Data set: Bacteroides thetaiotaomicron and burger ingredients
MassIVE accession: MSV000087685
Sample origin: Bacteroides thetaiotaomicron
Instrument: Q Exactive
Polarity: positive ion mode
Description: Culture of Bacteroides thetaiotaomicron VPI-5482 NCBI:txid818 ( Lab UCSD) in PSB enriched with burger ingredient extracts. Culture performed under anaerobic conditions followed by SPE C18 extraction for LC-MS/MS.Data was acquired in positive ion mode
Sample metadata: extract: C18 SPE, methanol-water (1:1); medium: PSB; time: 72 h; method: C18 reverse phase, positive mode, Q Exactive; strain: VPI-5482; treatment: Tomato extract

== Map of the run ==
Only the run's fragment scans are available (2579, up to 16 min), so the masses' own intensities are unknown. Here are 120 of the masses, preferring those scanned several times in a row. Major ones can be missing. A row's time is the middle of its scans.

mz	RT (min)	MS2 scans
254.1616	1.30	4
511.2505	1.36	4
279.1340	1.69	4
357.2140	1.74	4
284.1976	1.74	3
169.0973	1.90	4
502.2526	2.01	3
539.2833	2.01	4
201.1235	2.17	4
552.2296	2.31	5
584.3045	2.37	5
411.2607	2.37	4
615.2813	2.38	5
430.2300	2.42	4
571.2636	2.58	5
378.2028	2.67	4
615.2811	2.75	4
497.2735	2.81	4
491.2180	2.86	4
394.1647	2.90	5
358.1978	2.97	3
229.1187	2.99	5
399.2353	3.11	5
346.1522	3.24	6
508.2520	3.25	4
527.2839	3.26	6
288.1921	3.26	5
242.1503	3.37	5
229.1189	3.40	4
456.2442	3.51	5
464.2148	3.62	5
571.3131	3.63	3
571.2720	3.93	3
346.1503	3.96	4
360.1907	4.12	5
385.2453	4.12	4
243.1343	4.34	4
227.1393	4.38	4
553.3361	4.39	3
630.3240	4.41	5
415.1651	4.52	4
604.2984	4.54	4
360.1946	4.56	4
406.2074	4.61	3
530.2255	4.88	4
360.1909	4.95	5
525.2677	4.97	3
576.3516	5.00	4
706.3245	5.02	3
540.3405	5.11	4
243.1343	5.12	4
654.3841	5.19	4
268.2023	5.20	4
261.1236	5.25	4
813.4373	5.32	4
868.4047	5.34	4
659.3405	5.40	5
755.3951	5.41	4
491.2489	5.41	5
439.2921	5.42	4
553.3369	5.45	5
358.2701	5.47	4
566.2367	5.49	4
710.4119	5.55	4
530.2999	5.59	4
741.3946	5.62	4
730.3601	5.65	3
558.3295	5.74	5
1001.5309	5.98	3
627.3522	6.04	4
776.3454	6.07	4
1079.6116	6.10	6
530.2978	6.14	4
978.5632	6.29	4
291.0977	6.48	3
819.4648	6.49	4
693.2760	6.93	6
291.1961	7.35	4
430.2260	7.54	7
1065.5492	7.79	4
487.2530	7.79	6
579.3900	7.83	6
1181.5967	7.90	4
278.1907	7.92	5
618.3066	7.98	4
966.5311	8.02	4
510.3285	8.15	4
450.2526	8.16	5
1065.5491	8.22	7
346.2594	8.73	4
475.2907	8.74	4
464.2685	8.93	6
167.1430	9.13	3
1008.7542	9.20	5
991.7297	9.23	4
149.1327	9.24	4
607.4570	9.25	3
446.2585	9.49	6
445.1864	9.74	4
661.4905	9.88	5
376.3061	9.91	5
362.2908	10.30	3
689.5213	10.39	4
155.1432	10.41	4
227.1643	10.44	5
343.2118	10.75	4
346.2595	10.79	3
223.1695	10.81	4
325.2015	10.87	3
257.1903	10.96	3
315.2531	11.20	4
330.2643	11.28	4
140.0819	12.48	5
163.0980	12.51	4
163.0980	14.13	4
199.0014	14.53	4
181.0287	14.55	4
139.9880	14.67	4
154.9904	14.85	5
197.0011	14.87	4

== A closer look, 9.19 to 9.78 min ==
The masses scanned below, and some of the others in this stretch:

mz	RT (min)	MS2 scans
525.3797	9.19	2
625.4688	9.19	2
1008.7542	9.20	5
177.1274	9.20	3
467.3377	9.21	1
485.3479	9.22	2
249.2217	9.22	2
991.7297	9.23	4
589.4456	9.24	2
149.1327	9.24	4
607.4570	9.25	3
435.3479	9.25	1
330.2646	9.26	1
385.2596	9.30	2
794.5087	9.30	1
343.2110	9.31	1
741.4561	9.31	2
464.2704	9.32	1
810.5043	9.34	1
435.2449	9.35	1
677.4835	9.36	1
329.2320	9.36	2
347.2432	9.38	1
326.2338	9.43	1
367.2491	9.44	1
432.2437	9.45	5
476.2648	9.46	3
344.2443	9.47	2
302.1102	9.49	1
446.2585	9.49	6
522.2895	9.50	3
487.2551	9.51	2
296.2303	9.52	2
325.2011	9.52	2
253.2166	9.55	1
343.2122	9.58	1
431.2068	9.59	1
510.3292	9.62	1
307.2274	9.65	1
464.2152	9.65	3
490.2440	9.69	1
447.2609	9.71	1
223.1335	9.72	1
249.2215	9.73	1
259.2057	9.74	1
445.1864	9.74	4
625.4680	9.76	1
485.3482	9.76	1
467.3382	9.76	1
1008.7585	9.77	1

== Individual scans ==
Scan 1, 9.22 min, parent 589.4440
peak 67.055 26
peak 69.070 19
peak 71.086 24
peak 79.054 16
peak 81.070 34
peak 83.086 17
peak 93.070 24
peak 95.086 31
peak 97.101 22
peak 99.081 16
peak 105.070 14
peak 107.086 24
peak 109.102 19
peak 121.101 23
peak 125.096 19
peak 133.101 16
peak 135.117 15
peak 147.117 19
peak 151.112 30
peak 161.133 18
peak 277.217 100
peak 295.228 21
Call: Composition C36H61O6+; not identified further.
Annotated peaks: 67.055 = C5H7+; 69.070 = C5H9+; 71.086 = C5H11+; 79.054 = C6H7+; 81.070 = C6H9+; 83.086 = C6H11+; 93.070 = C7H9+; 95.086 = C7H11+; 97.101 = C7H13+; 99.081 = C6H11O+; 105.070 = C8H9+; 107.086 = C8H11+; 109.102 = C8H13+; 121.101 = C9H13+; 125.096 = C8H13O+; 133.101 = C10H13+; 135.117 = C10H15+; 147.117 = C11H15+; 151.112 = C10H15O+; 161.133 = C12H17+; 277.217 = C18H29O2+; 295.228 = C18H31O3+

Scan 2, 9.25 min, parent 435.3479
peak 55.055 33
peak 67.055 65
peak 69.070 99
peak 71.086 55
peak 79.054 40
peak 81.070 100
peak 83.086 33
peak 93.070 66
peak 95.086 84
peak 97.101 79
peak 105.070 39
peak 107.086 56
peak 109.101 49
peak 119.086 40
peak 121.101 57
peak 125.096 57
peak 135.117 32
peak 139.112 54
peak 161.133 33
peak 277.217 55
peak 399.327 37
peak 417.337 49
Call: Composition C27H47O4+; not identified further.
Annotated peaks: 55.055 = C4H7+; 67.055 = C5H7+; 69.070 = C5H9+; 71.086 = C5H11+; 79.054 = C6H7+; 81.070 = C6H9+; 83.086 = C6H11+; 93.070 = C7H9+; 95.086 = C7H11+; 97.101 = C7H13+; 105.070 = C8H9+; 107.086 = C8H11+; 109.101 = C8H13+; 119.086 = C9H11+; 121.101 = C9H13+; 125.096 = C8H13O+; 135.117 = C10H15+; 139.112 = C9H15O+; 161.133 = C12H17+; 277.217 = C18H29O2+; 399.327 = C27H43O2+; 417.337 = C27H45O3+

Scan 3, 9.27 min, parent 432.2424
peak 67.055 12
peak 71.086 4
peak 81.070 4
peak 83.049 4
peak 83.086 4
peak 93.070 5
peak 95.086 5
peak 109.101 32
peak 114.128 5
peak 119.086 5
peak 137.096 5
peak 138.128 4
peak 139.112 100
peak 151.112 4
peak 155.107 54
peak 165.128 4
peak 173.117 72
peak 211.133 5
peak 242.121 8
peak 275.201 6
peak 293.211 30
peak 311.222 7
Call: Tentative composition C21H38NO6S+. This ion alone may not settle the call.
Annotated peaks: 67.055 = C5H7+; 83.049 = C5H7O+; 83.086 = C6H11+; 93.070 = C7H9+; 95.086 = C7H11+; 109.101 = C8H13+; 114.128 = C7H16N+; 119.086 = C9H11+; 137.096 = C9H13O+; 138.128 = C9H16N+; 139.112 = C9H15O+; 151.112 = C10H15O+; 155.107 = C9H15O2+; 173.117 = C9H17O3+; 211.133 = C12H19O3+; 242.121 = C12H20NO2S+; 275.201 = C18H27O2+; 293.211 = C18H29O3+; 311.222 = C18H31O4+

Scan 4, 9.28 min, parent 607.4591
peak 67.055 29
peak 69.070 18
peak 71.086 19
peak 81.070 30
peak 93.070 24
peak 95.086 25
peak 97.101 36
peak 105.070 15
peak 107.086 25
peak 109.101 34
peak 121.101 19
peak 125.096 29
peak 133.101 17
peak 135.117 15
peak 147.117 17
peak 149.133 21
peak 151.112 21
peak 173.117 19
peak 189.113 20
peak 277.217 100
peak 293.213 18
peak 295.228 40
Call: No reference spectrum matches. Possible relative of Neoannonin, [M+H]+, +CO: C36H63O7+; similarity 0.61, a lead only. Formula candidates: C36H63O7+ 0.36. By mass alone: 173.117 C9H17O3+, 151.112 C10H15O+, 149.133 C11H17+, 147.117 C11H15+, 135.117 C10H15+, 133.101 C10H13+, 125.096 C8H13O+, 121.101 C9H13+, 109.101 C8H13+, 107.086 C8H11+, 105.070 C8H9+, 97.101 C7H13+, 95.086 C7H11+, 93.070 C7H9+, 81.070 C6H9+, 71.086 C5H11+, 69.070 C5H9+, 67.055 C5H7+.

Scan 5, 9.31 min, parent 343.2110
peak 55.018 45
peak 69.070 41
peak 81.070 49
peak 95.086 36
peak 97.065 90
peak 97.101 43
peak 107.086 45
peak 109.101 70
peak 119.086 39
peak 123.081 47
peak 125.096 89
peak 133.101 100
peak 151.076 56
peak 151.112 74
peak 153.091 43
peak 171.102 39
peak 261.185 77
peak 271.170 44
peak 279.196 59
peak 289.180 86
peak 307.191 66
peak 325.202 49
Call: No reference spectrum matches. No confident formula. Precursor loses 2 H2O to 307.191, 3 H2O to 289.180, CH2O2 + H2O to 279.196. By mass alone: 171.102 C9H15O3+, 151.112 C10H15O+, 133.101 C10H13+, 125.096 C8H13O+, 123.081 C8H11O+, 119.086 C9H11+, 109.101 C8H13+, 107.086 C8H11+, 97.101 C7H13+, 97.065 C6H9O+, 95.086 C7H11+, 81.070 C6H9+, 69.070 C5H9+, 55.018 C3H3O+.

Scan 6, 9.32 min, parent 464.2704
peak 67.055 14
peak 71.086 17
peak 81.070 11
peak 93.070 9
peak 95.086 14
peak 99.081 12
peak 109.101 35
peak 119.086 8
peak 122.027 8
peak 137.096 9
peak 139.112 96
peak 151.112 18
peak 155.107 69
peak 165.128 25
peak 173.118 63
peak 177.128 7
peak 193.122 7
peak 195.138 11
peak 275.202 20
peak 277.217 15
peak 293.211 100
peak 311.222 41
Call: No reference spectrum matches. No confident formula. By mass alone: 173.118 C9H17O3+, 165.128 C11H17O+, 155.107 C9H15O2+, 151.112 C10H15O+, 139.112 C9H15O+, 137.096 C9H13O+, 119.086 C9H11+, 109.101 C8H13+, 99.081 C6H11O+, 95.086 C7H11+, 93.070 C7H9+, 81.070 C6H9+, 71.086 C5H11+, 67.055 C5H7+.

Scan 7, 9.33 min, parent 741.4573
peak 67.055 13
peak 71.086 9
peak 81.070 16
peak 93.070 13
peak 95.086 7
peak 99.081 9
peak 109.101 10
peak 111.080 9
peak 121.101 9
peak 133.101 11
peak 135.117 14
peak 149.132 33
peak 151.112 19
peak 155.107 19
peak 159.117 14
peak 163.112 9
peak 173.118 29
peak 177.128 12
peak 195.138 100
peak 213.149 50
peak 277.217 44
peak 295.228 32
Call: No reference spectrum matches. Formula candidates: C43H65O10+ 0.67. Top candidate: [M+H]+ of C43H64O10. If C43H65O10+: fragments: 295.228 C18H31O3+, 277.217 C18H29O2+, 213.149 C12H21O3+, 195.138 C12H19O2+, 177.128 C12H17O+, 173.118 C9H17O3+, 163.112 C11H15O+, 159.117 C12H15+, 155.107 C9H15O2+, 151.112 C10H15O+, 149.132 C11H17+, 135.117 C10H15+, 133.101 C10H13+, 121.101 C9H13+, 111.080 C7H11O+, 109.101 C8H13+, 99.081 C6H11O+, 95.086 C7H11+, 93.070 C7H9+, 81.070 C6H9+, 71.086 C5H11+, 67.055 C5H7+.

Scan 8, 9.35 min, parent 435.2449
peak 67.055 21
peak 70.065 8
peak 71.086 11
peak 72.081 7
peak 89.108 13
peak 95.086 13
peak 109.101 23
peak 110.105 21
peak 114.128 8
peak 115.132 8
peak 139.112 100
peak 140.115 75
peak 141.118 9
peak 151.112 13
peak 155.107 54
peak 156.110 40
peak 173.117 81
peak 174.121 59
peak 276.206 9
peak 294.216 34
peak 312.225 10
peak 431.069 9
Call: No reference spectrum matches. No confident formula. By mass alone: 173.117 C9H17O3+, 155.107 C9H15O2+, 151.112 C10H15O+, 139.112 C9H15O+, 114.128 C7H16N+, 109.101 C8H13+, 95.086 C7H11+, 89.108 C4H13N2+, 72.081 C4H10N+, 71.086 C5H11+, 70.065 C4H8N+, 67.055 C5H7+.

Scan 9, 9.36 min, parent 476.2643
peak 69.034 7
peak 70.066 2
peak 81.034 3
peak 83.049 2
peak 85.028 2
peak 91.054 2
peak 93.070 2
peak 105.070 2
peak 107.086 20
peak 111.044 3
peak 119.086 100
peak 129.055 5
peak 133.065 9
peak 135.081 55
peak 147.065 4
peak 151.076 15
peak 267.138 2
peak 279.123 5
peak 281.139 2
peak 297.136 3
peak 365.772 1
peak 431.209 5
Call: Tentative composition C26H38NO7+.
Annotated peaks: 69.034 = C4H5O+; 107.086 = C8H11+; 119.086 = C9H11+; 129.055 = C6H9O3+; 133.065 = C9H9O+; 135.081 = C9H11O+; 151.076 = C9H11O2+; 279.123 = C15H19O5+; 431.209 = C24H31O7+

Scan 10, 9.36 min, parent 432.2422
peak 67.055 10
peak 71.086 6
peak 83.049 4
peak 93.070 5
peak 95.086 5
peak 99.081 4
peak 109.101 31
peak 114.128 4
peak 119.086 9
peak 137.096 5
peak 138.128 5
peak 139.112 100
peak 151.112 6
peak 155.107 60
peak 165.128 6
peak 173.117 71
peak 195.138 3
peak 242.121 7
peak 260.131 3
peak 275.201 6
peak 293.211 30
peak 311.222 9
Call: Tentative composition C21H38NO6S+. This ion alone may not settle the call.
Annotated peaks: 67.055 = C5H7+; 71.086 = C5H11+; 83.049 = C5H7O+; 93.070 = C7H9+; 95.086 = C7H11+; 99.081 = C6H11O+; 109.101 = C8H13+; 114.128 = C7H16N+; 119.086 = C9H11+; 137.096 = C9H13O+; 138.128 = C9H16N+; 139.112 = C9H15O+; 151.112 = C10H15O+; 155.107 = C9H15O2+; 165.128 = C11H17O+; 173.117 = C9H17O3+; 242.121 = C12H20NO2S+; 275.201 = C18H27O2+; 293.211 = C18H29O3+; 311.222 = C18H31O4+

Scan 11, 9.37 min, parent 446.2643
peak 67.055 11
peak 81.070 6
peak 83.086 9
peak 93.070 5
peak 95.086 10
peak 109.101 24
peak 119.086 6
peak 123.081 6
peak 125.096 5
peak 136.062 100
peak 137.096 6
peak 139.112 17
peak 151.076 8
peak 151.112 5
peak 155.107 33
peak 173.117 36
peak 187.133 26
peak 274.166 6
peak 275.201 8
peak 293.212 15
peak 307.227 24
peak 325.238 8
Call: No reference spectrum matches. No confident formula. By mass alone: 173.117 C9H17O3+, 155.107 C9H15O2+, 151.076 C9H11O2+, 139.112 C9H15O+, 137.096 C9H13O+, 136.062 C5H6N5+, 125.096 C8H13O+, 123.081 C8H11O+, 119.086 C9H11+, 109.101 C8H13+, 95.086 C7H11+, 93.070 C7H9+, 83.086 C6H11+, 81.070 C6H9+, 67.055 C5H7+.

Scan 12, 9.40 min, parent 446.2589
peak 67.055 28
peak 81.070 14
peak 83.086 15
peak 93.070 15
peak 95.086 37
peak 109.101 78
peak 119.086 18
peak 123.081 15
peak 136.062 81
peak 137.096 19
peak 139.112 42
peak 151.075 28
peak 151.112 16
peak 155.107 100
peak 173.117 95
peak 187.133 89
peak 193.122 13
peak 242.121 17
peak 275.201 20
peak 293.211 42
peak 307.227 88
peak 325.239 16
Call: Tentative composition C22H40NO6S+.
Annotated peaks: 67.055 = C5H7+; 81.070 = C6H9+; 83.086 = C6H11+; 93.070 = C7H9+; 95.086 = C7H11+; 109.101 = C8H13+; 119.086 = C9H11+; 123.081 = C8H11O+; 137.096 = C9H13O+; 139.112 = C9H15O+; 151.075 = C9H11O2+; 151.112 = C10H15O+; 155.107 = C9H15O2+; 173.117 = C9H17O3+; 187.133 = C10H19O3+; 193.122 = C12H17O2+; 242.121 = C12H20NO2S+; 275.201 = C18H27O2+; 293.211 = C18H29O3+; 307.227 = C19H31O3+; 325.239 = C19H33O4+

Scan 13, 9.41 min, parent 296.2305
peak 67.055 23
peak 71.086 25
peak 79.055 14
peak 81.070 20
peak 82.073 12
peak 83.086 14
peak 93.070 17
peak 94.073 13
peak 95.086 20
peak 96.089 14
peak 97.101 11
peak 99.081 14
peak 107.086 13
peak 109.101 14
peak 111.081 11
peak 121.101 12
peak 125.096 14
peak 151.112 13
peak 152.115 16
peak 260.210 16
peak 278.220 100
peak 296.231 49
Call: Composition C18H31O3+; not identified further. The selected precursor is its M+1 isotope peak.

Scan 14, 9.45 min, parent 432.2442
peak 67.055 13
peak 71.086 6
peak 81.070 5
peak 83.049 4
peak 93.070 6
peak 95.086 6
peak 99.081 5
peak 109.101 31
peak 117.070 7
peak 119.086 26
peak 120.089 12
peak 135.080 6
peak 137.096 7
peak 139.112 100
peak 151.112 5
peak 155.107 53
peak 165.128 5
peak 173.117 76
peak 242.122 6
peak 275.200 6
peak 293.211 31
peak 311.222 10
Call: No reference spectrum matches. No confident formula. By mass alone: 173.117 C9H17O3+, 155.107 C9H15O2+, 151.112 C10H15O+, 139.112 C9H15O+, 137.096 C9H13O+, 135.080 C9H11O+, 119.086 C9H11+, 117.070 C9H9+, 109.101 C8H13+, 95.086 C7H11+, 93.070 C7H9+, 81.070 C6H9+, 71.086 C5H11+, 67.055 C5H7+.

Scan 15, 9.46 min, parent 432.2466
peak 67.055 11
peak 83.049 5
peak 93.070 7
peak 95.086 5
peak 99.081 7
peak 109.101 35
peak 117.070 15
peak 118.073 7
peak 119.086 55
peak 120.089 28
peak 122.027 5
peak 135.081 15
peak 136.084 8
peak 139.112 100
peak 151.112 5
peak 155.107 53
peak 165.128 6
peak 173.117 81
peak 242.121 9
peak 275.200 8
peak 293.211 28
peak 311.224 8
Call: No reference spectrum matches. No confident formula. By mass alone: 173.117 C9H17O3+, 165.128 C11H17O+, 155.107 C9H15O2+, 151.112 C10H15O+, 139.112 C9H15O+, 135.081 C9H11O+, 119.086 C9H11+, 117.070 C9H9+, 109.101 C8H13+, 99.081 C6H11O+, 95.086 C7H11+, 93.070 C7H9+, 67.055 C5H7+.

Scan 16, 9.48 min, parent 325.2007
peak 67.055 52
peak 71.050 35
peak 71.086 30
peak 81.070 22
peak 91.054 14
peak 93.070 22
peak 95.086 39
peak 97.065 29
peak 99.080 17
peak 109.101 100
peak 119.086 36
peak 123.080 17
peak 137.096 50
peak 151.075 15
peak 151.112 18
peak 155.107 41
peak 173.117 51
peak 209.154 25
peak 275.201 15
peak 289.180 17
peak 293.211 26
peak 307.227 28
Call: Composition C18H29O5+; not identified further.
Annotated peaks: 67.055 = C5H7+; 71.050 = C4H7O+; 71.086 = C5H11+; 81.070 = C6H9+; 91.054 = C7H7+; 93.070 = C7H9+; 95.086 = C7H11+; 97.065 = C6H9O+; 99.080 = C6H11O+; 109.101 = C8H13+; 119.086 = C9H11+; 123.080 = C8H11O+; 137.096 = C9H13O+; 151.075 = C9H11O2+; 151.112 = C10H15O+; 155.107 = C9H15O2+; 173.117 = C9H17O3+; 209.154 = C13H21O2+; 289.180 = C18H25O3+

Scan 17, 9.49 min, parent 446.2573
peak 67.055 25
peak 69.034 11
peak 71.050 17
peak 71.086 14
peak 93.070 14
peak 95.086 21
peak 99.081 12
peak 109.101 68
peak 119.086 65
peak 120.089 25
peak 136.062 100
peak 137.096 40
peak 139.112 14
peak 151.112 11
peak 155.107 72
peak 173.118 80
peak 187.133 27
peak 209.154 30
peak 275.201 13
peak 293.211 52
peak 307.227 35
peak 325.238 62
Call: Tentative composition C22H40NO6S+. This scan alone may not settle the call.
Annotated peaks: 67.055 = C5H7+; 69.034 = C4H5O+; 71.050 = C4H7O+; 71.086 = C5H11+; 93.070 = C7H9+; 95.086 = C7H11+; 99.081 = C6H11O+; 109.101 = C8H13+; 119.086 = C9H11+; 137.096 = C9H13O+; 139.112 = C9H15O+; 151.112 = C10H15O+; 155.107 = C9H15O2+; 173.118 = C9H17O3+; 187.133 = C10H19O3+; 209.154 = C13H21O2+; 275.201 = C18H27O2+; 293.211 = C18H29O3+; 307.227 = C19H31O3+; 325.238 = C19H33O4+

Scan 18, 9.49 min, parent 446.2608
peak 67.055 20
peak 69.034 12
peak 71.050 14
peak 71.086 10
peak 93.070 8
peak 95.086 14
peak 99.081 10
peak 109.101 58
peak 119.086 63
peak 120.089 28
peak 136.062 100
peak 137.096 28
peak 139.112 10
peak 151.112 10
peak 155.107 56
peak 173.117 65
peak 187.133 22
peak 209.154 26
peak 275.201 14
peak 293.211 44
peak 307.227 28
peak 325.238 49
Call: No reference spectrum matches. Formula candidates: C19H36N5O7+ 0.16. By mass alone: 173.117 C9H17O3+, 155.107 C9H15O2+, 151.112 C10H15O+, 139.112 C9H15O+, 137.096 C9H13O+, 136.062 C5H6N5+, 119.086 C9H11+, 109.101 C8H13+, 99.081 C6H11O+, 95.086 C7H11+, 93.070 C7H9+, 71.086 C5H11+, 71.050 C4H7O+, 69.034 C4H5O+, 67.055 C5H7+.

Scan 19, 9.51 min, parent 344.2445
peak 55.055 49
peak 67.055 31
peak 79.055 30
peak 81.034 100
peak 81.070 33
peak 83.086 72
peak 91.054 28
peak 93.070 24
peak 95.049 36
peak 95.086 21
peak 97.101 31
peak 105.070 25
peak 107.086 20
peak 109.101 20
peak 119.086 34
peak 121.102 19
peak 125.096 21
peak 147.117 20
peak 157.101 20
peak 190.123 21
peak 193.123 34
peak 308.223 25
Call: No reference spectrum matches. Formula candidates: C18H34NO5+ 0.84. Top candidate: [M+H]+ of C18H33NO5. If C18H34NO5+: peaks explained: 308.223 C18H30NO3+, 157.101 C12H13+, 147.117 C11H15+, 125.096 C8H13O+, 121.102 C9H13+, 119.086 C9H11+, 109.101 C8H13+, 107.086 C8H11+, 105.070 C8H9+, 97.101 C7H13+, 95.086 C7H11+, 95.049 C6H7O+, 93.070 C7H9+, 91.054 C7H7+, 83.086 C6H11+, 81.070 C6H9+, 81.034 C5H5O+, 79.055 C6H7+, 67.055 C5H7+, 55.055 C4H7+. Precursor loses 2 H2O to 308.223.

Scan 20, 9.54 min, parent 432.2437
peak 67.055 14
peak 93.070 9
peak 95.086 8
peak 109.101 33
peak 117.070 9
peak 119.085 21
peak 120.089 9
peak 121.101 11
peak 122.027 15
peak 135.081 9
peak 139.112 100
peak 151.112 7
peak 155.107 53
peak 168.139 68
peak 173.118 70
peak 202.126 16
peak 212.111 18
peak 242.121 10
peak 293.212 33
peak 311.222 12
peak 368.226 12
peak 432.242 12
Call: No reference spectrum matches. No confident formula. By mass alone: 173.118 C9H17O3+, 168.139 C10H18NO+, 155.107 C9H15O2+, 151.112 C10H15O+, 139.112 C9H15O+, 135.081 C9H11O+, 121.101 C9H13+, 119.085 C9H11+, 117.070 C9H9+, 109.101 C8H13+, 95.086 C7H11+, 93.070 C7H9+, 67.055 C5H7+.

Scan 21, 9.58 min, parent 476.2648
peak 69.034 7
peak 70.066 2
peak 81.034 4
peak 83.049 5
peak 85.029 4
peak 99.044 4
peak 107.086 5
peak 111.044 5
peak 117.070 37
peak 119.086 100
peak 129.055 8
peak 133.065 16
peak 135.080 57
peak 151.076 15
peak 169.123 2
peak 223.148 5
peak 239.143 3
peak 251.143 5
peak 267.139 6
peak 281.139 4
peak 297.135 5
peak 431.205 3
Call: Tentative composition C26H38NO7+.
Annotated peaks: 69.034 = C4H5O+; 81.034 = C5H5O+; 83.049 = C5H7O+; 85.029 = C4H5O2+; 107.086 = C8H11+; 111.044 = C6H7O2+; 117.070 = C9H9+; 119.086 = C9H11+; 129.055 = C6H9O3+; 133.065 = C9H9O+; 135.080 = C9H11O+; 151.076 = C9H11O2+; 223.148 = C17H19+; 251.143 = C18H19O+; 267.139 = C18H19O2+

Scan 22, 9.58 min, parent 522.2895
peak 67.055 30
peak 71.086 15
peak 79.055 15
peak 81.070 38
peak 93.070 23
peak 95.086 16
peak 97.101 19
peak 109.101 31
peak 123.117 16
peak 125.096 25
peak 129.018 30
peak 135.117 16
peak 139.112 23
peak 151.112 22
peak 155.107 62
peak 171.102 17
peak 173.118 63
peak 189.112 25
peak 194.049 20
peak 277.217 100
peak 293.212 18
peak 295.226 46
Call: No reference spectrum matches. Formula candidates: C28H44NO6S+ 0.79; C24H44NO11+ 0.14. If C28H44NO6S+: assigned product ions: 295.226 C18H31O3+, 293.212 C18H29O3+, 277.217 C18H29O2+, 194.049 C6H12NO4S+, 189.112 C9H17O4+, 173.118 C9H17O3+, 171.102 C9H15O3+, 155.107 C9H15O2+, 151.112 C10H15O+, 139.112 C9H15O+, 135.117 C10H15+, 129.018 C5H5O4+, 125.096 C8H13O+, 123.117 C9H15+, 109.101 C8H13+, 97.101 C7H13+, 95.086 C7H11+, 93.070 C7H9+, 81.070 C6H9+, 79.055 C6H7+, 71.086 C5H11+, 67.055 C5H7+.

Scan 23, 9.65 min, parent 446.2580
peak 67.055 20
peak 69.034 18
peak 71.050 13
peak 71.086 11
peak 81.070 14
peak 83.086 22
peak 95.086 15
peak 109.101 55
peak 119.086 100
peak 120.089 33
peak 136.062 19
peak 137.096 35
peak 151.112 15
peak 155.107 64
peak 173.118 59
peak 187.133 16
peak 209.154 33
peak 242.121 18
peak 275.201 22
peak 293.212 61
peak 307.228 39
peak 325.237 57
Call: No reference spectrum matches. Formula candidates: C22H40NO6S+ 0.62. If C22H40NO6S+: assigned ions: 325.237 C19H33O4+, 307.228 C19H31O3+, 293.212 C18H29O3+, 275.201 C18H27O2+, 242.121 C12H20NO2S+, 209.154 C13H21O2+, 187.133 C10H19O3+, 173.118 C9H17O3+, 155.107 C9H15O2+, 151.112 C10H15O+, 137.096 C9H13O+, 119.086 C9H11+, 109.101 C8H13+, 95.086 C7H11+, 83.086 C6H11+, 81.070 C6H9+, 71.086 C5H11+, 71.050 C4H7O+, 69.034 C4H5O+, 67.055 C5H7+.

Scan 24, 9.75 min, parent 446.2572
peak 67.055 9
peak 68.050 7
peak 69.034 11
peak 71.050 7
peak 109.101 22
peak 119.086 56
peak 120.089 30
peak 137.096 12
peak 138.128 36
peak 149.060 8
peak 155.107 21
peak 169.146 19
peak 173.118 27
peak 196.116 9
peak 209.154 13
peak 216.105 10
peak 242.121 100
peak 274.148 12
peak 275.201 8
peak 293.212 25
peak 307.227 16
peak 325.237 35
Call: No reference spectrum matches. Formula candidates: C22H40NO6S+ 0.84. If C22H40NO6S+: peaks explained: 325.237 C19H33O4+, 307.227 C19H31O3+, 293.212 C18H29O3+, 275.201 C18H27O2+, 274.148 C13H24NO3S+, 242.121 C12H20NO2S+, 216.105 C10H18NO2S+, 209.154 C13H21O2+, 196.116 C11H18NS+, 173.118 C9H17O3+, 155.107 C9H15O2+, 149.060 C9H9O2+, 138.128 C9H16N+, 137.096 C9H13O+, 119.086 C9H11+, 109.101 C8H13+, 71.050 C4H7O+, 69.034 C4H5O+, 68.050 C4H6N+, 67.055 C5H7+.

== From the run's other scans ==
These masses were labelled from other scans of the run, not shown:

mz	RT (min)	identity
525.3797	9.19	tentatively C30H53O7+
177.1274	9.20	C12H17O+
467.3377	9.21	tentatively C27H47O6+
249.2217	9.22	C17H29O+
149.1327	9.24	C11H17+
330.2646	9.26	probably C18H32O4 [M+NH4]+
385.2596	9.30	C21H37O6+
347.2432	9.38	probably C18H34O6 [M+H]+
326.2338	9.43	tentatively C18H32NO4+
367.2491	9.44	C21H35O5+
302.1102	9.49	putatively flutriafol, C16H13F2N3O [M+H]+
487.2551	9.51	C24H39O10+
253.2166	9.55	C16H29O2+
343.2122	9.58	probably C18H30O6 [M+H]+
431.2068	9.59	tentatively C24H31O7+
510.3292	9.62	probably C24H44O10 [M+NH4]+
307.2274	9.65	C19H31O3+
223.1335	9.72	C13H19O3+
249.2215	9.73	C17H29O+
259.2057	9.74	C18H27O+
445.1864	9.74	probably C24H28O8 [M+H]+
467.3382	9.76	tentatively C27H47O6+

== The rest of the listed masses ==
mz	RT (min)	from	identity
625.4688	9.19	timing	probably [2M+H]+ of the molecule that gives 330.2646 (C18H32O4)
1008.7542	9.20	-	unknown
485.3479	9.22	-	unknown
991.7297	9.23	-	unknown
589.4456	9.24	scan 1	C36H61O6+
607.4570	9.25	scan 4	unknown
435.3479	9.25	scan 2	C27H47O4+
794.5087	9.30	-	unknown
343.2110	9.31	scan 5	unknown
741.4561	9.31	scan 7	unknown
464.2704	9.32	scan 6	unknown
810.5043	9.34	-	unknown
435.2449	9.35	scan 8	unknown
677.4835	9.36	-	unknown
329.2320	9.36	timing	probably [M+H-H2O]+ of the molecule that gives 347.2432 (C18H34O6)
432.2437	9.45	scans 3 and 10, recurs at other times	tentatively C21H38NO6S+ (perhaps background, or a peak's tail)
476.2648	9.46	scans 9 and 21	tentatively C26H38NO7+
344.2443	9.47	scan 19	unknown
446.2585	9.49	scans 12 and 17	tentatively C22H40NO6S+
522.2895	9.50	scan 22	unknown
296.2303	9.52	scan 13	perhaps an isotope peak of C18H31O3+
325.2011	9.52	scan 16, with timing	probably [M+H-H2O]+ of the molecule that gives 343.2122 (C18H30O6)
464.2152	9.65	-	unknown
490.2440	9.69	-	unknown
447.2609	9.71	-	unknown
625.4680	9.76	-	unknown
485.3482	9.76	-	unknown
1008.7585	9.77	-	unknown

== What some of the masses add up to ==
- At 9.26 min, 2 masses probably come from one molecule, C18H32O4: 330.2646 [M+NH4]+ and 625.4688 [2M+H]+.
- At 9.38 min, 2 masses probably come from one molecule, C18H34O6: 347.2432 [M+H]+ and 329.2320 [M+H-H2O]+.
- At 9.58 min, 2 masses probably come from one molecule, C18H30O6: 343.2122 [M+H]+ and 325.2011 [M+H-H2O]+.